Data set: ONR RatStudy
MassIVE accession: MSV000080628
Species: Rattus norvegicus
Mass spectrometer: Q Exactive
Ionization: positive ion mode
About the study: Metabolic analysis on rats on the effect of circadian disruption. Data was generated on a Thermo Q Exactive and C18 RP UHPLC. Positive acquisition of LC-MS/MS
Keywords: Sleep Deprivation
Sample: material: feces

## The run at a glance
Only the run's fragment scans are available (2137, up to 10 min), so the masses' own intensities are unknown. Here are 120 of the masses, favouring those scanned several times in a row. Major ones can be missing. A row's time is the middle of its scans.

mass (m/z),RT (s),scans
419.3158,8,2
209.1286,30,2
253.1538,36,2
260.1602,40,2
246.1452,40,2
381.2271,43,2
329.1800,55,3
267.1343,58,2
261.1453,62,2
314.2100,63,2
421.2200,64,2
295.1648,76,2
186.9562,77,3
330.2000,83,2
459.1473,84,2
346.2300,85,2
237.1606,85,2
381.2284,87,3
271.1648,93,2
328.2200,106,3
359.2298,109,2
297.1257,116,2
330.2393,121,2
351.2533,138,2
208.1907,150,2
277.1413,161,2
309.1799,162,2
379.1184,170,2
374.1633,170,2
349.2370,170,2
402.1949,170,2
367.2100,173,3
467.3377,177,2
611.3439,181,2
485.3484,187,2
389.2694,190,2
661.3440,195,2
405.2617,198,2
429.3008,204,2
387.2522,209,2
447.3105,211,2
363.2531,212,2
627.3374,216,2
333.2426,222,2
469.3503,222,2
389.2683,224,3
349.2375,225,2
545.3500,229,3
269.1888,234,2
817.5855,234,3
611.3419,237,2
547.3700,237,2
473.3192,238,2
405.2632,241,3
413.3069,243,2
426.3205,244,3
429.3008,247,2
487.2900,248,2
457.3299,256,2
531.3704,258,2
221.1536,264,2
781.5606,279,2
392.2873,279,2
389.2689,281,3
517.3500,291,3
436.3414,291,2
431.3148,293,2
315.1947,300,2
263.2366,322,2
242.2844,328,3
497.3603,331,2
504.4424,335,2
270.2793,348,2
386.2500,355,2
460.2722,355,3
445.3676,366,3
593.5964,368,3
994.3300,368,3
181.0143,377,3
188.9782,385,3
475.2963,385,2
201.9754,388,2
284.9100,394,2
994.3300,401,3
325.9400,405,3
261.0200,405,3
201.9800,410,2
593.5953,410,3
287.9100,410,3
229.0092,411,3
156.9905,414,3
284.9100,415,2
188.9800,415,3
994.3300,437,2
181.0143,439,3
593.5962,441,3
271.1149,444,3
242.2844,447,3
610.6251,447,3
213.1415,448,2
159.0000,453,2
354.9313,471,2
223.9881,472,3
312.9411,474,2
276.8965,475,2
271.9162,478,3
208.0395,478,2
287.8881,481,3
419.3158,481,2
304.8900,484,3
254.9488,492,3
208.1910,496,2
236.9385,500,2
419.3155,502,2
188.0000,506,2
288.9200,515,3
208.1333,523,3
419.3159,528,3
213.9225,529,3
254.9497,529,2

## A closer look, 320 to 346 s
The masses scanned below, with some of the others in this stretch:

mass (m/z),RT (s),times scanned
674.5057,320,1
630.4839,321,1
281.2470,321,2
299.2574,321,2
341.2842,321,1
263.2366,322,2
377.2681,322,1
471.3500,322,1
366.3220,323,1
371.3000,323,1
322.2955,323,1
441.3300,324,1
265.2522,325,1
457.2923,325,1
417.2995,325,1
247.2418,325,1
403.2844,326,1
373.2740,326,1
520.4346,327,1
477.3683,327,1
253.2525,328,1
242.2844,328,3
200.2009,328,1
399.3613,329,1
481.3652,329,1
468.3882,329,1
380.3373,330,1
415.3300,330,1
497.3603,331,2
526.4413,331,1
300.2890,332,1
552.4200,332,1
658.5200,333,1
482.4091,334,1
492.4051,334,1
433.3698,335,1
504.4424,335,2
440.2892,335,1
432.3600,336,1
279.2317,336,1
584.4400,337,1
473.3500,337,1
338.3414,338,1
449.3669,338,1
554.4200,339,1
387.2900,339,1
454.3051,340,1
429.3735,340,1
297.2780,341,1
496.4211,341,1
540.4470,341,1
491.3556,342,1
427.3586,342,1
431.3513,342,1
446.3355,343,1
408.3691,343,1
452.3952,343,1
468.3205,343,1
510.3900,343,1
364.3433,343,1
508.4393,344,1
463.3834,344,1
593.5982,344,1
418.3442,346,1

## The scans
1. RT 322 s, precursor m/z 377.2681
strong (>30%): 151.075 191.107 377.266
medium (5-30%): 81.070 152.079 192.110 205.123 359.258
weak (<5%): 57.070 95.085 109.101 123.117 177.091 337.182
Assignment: Peaks explained: 359.258 C23H35O3+, 191.107 C12H15O2+, 151.075 C9H11O2+. Composition C23H37O4+; not identified further. Estimated probability 0.96. Class: Benzopyrans.

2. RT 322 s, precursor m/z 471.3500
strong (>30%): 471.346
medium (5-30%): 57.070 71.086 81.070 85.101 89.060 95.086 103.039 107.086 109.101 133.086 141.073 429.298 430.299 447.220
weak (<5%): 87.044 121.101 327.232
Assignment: Assigned product ions: 429.298 C27H41O4+, 109.101 C8H13+, 95.086 C7H11+, 81.070 C6H9+, 71.086 C5H11+, 57.070 C4H9+. Composition C30H47O4+; not identified further. Estimated probability 1.00.
Candidates for C30H46O4 [M+H]+, with the chance of each: enoxolone, CC1(C(=O)O)CCC2(C)CCC3(C)C(=CC(=O)C4C5(C)CCC(O)C(C)(C)C5CCC43C)C2C1, p=0.11; Koetjapic acid, C=C(C)C1CCC2(C)C(CC=C3C4CC(C)(C(=O)O)CCC4(C)CCC32C)C1(C)CCC(=O)O, p=0.09; C=C(C)C1CCC2(C(=O)O)CCC3(C)C(CCC4C(C)(CCC(=O)O)C(C(=C)C)CCC43C)C12, p=0.06; something else, p=0.74

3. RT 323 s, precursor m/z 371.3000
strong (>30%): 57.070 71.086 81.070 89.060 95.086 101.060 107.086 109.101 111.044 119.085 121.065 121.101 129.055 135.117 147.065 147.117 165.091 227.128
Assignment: Low-mass fragments fit 109.101 C8H13+, 95.086 C7H11+, 81.070 C6H9+, 71.086 C5H11+, 57.070 C4H9+. No confident formula. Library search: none.

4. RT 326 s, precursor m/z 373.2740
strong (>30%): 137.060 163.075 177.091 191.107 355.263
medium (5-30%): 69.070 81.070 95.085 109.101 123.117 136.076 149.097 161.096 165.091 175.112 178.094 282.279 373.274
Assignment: Composition C24H37O3+; not identified further. Estimated probability 0.99.

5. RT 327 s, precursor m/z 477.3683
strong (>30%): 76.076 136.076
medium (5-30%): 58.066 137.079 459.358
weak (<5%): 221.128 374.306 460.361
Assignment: Assigned product ions: 459.358 C28H47N2O3+, 374.306 C24H40NO2+, 136.076 C8H10NO+, 76.076 C3H10NO+, 58.066 C3H8N+. C28H49N2O4+; most likely C28H48N2O4 as [M+H]+. No structure assigned. Estimated probability 0.98.

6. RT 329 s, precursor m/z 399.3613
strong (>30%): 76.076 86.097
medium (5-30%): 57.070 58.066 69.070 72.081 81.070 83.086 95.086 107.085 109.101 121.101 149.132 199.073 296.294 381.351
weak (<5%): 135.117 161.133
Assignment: C23H47N2O3+; most likely C23H46N2O3 as [M+H]+. No structure assigned. Estimated probability 0.96. Class: Carboxylic acids and derivatives.

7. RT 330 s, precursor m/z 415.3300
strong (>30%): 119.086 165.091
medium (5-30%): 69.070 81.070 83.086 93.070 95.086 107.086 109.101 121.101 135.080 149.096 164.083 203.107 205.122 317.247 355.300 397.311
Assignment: Low-mass fragments fit 119.086 C9H11+, 109.101 C8H13+, 95.086 C7H11+, 81.070 C6H9+, 69.070 C5H9+. Tentative formulas, best first: C26H43N2O2+, score 0.16. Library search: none.

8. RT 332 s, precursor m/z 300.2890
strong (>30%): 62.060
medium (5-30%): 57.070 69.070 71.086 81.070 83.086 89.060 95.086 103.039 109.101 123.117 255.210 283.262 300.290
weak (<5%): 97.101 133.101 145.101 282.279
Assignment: Assigned ions: 283.262 C18H35O2+, 109.101 C8H13+, 95.086 C7H11+, 71.086 C5H11+, 62.060 C2H8NO+, 57.070 C4H9+. [M+H]+, C18H37NO2, CCCCCCCCCCCCCCCC(=O)NCCO, Palmitoylethanolamide [level 2] Chain, branch and double-bond positions are not determined. (Organic acids and derivatives > Carboximidic acids and derivatives)

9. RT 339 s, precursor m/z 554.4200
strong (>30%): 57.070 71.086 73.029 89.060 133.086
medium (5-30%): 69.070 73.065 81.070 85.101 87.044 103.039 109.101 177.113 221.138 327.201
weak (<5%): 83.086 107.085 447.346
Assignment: Low-mass fragments fit 89.060 C4H9O2+, 85.101 C6H13+, 73.029 C3H5O2+, 71.086 C5H11+, 57.070 C4H9+. No confident formula. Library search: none.

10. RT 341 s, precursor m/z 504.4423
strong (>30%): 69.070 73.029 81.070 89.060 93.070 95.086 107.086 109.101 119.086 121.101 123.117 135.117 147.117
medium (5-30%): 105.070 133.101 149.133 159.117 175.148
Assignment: Fragments: 135.117 C10H15+, 123.117 C9H15+, 109.101 C8H13+, 107.086 C8H11+, 95.086 C7H11+, 81.070 C6H9+. C32H58NO3+; most likely C32H54O3 as [M+NH4]+. No structure assigned. Estimated probability 0.81.

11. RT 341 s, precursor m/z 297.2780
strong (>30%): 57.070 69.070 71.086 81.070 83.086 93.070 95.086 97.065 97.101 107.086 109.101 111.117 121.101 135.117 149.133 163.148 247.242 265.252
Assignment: Mass differences fit CH4O to 265.252. Assigned ions: 247.242 C18H31+, 135.117 C10H15+, 97.101 C7H13+, 95.086 C7H11+, 83.086 C6H11+, 69.070 C5H9+. A weak lead: FA 18:1 methyl ester, C19H36O2, [M+H]+. Estimated probability 0.64.

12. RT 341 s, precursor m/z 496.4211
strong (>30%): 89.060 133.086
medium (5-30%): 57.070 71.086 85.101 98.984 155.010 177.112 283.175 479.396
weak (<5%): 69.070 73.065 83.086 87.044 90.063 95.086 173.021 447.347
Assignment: Mass differences fit NH3 to 479.396. Assigned ions: 479.396 C26H55O7+, 283.175 C12H27O7+, 85.101 C6H13+, 83.086 C6H11+, 71.086 C5H11+, 57.070 C4H9+. Tentatively 3,6,9,12,15,18-Hexaoxadotriacontan-1-ol, CCCCCCCCCCCCCCOCCOCCOCCOCCOCCOCCO or a related isomer (C26H54O7, [M+NH4]+). Estimated probability 0.57. Class: Organooxygen compounds.

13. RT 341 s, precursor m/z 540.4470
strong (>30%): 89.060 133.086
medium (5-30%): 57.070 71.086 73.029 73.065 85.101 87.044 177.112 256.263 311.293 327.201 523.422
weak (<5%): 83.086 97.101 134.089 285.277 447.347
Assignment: Fragment formulas: 85.101 C6H13+, 71.086 C5H11+, 57.070 C4H9+. Tentatively CCCCCCCCCCCCCCOCCOCCOCCOCCOCCOCCOCCO or a related isomer (C28H58O8, [M+NH4]+). Estimated probability 0.52. Class: Organooxygen compounds.

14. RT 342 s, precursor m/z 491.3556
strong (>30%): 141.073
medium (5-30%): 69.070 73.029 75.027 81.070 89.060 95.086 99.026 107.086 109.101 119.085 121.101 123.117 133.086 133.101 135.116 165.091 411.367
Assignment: Low-mass fragments fit 109.101 C8H13+, 107.086 C8H11+, 95.086 C7H11+, 81.070 C6H9+, 69.070 C5H9+. No confident formula. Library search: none.

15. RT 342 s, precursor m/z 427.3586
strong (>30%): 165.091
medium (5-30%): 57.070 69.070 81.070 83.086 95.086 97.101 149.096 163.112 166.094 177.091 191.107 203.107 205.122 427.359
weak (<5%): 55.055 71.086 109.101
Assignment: Peaks explained: 205.122 C13H17O2+, 165.091 C10H13O2+, 83.086 C6H11+, 69.070 C5H9+. C29H47O2+; most likely C29H46O2 as [M+H]+. No structure assigned. Estimated probability 0.84. Class: Prenol lipids.
Candidates for C29H46O2 [M+H]+, with the chance of each: CC(C)=CCCC(C)=CCCC(C)CCCC1(C)CCc2c(C)c(O)c(C)c(C)c2O1, p=0.49; something else, p=0.51

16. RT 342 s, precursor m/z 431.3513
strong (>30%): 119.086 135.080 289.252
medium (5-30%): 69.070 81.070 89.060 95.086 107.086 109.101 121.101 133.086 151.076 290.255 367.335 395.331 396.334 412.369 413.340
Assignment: Mass differences fit H2O to 413.340, 2 H2O to 395.331. Peaks explained: 135.080 C9H11O+, 119.086 C9H11+. C28H47O3+; most likely C28H46O3 as [M+H]+. No structure assigned. Estimated probability 0.73.

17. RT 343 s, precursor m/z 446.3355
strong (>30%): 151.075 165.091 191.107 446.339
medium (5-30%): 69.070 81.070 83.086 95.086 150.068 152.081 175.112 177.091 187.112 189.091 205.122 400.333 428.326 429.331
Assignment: Mass differences fit H2O to 428.326. Low-mass fragments fit 95.086 C7H11+, 83.086 C6H11+, 81.070 C6H9+, 69.070 C5H9+. Tentative formulas, best first: C26H44N3O3+, score 0.43. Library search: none.

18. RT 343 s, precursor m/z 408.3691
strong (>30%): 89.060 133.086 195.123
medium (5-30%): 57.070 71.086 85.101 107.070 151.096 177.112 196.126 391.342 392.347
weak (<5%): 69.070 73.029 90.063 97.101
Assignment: Mass differences fit NH3 to 391.342. Peaks explained: 391.342 C22H47O5+, 195.123 C8H19O5+, 71.086 C5H11+, 57.070 C4H9+. Tentatively 2-[2-[2-(2-tetradecoxyethoxy)ethoxy]ethoxy]ethanol, CCCCCCCCCCCCCCOCCOCCOCCOCCO or a related isomer (C22H46O5, [M+NH4]+). Estimated probability 0.68. Class: Organooxygen compounds.

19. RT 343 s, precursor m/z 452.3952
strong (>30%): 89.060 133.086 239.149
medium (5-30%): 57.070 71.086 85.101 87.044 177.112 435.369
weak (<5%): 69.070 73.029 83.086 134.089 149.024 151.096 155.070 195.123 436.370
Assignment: Mass differences fit NH3 to 435.369. Fragments: 239.149 C10H23O6+, 85.101 C6H13+, 71.086 C5H11+, 57.070 C4H9+. [M+NH4]+ of C24H50O6; probably CCCCCCCCCCCCCCOCCOCCOCCOCCOCCO or a near isomer. Estimated probability 0.72. Class: Organooxygen compounds.

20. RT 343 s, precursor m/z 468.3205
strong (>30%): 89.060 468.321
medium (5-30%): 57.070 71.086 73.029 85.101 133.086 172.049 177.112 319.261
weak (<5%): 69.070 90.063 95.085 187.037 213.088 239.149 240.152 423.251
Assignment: Low-mass fragments fit 89.060 C4H9O2+, 85.101 C6H13+, 73.029 C3H5O2+, 71.086 C5H11+, 57.070 C4H9+. No confident formula. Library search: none.

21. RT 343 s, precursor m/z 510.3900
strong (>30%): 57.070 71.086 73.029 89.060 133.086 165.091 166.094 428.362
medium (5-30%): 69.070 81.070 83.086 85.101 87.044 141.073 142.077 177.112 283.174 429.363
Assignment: Low-mass fragments fit 89.060 C4H9O2+, 85.101 C6H13+, 73.029 C3H5O2+, 71.086 C5H11+, 57.070 C4H9+. No confident formula. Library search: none.

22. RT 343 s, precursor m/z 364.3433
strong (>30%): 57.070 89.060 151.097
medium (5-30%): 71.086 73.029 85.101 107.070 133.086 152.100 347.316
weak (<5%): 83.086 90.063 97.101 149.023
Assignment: Mass differences fit NH3 to 347.316. Fragments: 347.316 C20H43O4+, 151.097 C6H15O4+, 85.101 C6H13+, 73.029 C3H5O2+, 71.086 C5H11+, 57.070 C4H9+. Tentatively 2-[2-(2-tetradecoxyethoxy)ethoxy]ethanol, CCCCCCCCCCCCCCOCCOCCOCCO or a related isomer (C20H42O4, [M+NH4]+). Estimated probability 0.59. Class: Organooxygen compounds.

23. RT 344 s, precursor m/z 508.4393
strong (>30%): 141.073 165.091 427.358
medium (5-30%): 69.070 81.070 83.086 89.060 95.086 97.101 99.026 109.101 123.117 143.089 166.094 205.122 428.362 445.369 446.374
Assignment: Ion formula probably C31H58NO4+. A better scan would help confirm this. Estimated probability 0.61.

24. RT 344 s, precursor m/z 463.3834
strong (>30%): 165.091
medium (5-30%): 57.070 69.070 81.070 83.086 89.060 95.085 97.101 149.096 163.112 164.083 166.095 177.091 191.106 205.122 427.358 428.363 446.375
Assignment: Low-mass fragments fit 97.101 C7H13+, 89.060 C4H9O2+, 83.086 C6H11+, 69.070 C5H9+, 57.070 C4H9+. No confident formula. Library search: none.

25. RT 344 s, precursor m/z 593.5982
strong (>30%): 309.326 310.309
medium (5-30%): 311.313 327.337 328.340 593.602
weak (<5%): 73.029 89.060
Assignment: [M+H]+ of C38H76N2O2; probably CCCCCCCCCCCCCCCCCC(=O)NCCNC(=O)CCCCCCCCCCCCCCCCC or a near isomer. Estimated probability 0.75. Class: Fatty Acyls.

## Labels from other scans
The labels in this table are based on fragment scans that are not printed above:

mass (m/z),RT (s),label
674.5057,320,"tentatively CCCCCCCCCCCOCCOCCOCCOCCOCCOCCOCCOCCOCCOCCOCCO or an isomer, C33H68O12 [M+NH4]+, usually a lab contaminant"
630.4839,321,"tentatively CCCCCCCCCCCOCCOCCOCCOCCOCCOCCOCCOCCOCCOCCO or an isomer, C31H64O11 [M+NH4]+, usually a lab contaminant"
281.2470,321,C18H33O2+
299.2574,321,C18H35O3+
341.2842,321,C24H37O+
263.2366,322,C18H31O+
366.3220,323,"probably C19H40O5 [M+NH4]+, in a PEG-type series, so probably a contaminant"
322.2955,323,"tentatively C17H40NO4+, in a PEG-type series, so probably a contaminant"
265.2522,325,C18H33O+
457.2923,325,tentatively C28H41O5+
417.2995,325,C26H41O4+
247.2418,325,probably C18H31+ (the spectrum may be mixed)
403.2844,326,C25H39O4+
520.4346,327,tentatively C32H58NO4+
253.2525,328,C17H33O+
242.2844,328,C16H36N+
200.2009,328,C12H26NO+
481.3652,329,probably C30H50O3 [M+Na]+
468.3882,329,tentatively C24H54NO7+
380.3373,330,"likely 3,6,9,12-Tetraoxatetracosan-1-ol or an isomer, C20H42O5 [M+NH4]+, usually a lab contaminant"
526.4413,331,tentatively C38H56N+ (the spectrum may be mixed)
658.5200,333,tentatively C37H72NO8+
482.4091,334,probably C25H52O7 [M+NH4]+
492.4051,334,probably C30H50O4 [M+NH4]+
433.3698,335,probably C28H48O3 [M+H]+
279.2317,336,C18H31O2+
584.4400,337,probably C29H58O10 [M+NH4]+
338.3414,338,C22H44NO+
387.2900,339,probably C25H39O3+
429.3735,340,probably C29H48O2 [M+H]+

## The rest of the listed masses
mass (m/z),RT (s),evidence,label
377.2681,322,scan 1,C23H37O4+
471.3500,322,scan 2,C30H47O4+
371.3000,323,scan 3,no label
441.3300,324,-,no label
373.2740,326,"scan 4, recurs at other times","C24H37O3+ (perhaps background, or a peak's tail)"
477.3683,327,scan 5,probably C28H48N2O4 [M+H]+
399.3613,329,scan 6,probably C23H46N2O3 [M+H]+
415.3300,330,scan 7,no label
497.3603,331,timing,probably [M+Na]+ of the molecule that gives 492.4051 (C30H50O4)
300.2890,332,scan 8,"putatively Palmitoylethanolamide or an isomer, C18H37NO2 [M+H]+"
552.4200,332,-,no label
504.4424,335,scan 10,probably C32H54O3 [M+NH4]+
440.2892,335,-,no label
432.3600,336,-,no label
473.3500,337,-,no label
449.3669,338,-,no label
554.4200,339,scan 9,no label
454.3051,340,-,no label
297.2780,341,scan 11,"tentatively FA 18:1 methyl ester, C19H36O2 [M+H]+"
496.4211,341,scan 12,"tentatively 3,6,9,12,15,18-Hexaoxadotriacontan-1-ol or an isomer, C26H54O7 [M+NH4]+, usually a lab contaminant"
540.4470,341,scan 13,"tentatively CCCCCCCCCCCCCCOCCOCCOCCOCCOCCOCCOCCO or an isomer, C28H58O8 [M+NH4]+, usually a lab contaminant"
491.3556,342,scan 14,no label
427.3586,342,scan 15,probably C29H46O2 [M+H]+
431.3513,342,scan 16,probably C28H46O3 [M+H]+
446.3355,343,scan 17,no label
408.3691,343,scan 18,"tentatively 2-[2-[2-(2-tetradecoxyethoxy)ethoxy]ethoxy]ethanol or an isomer, C22H46O5 [M+NH4]+, usually a lab contaminant"
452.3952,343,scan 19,"likely CCCCCCCCCCCCCCOCCOCCOCCOCCOCCO or an isomer, C24H50O6 [M+NH4]+, usually a lab contaminant"
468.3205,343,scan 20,no label
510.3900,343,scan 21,no label
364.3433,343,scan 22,"tentatively 2-[2-(2-tetradecoxyethoxy)ethoxy]ethanol or an isomer, C20H42O4 [M+NH4]+, usually a lab contaminant"
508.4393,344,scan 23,tentatively C31H58NO4+
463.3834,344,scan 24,no label
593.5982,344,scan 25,"likely CCCCCCCCCCCCCCCCCC(=O)NCCNC(=O)CCCCCCCCCCCCCCCCC or an isomer, C38H76N2O2 [M+H]+, usually a lab contaminant"
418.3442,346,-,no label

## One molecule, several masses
- At 334 s, 2 masses probably come from one molecule, C30H50O4: 492.4051 [M+NH4]+ and 497.3603 [M+Na]+.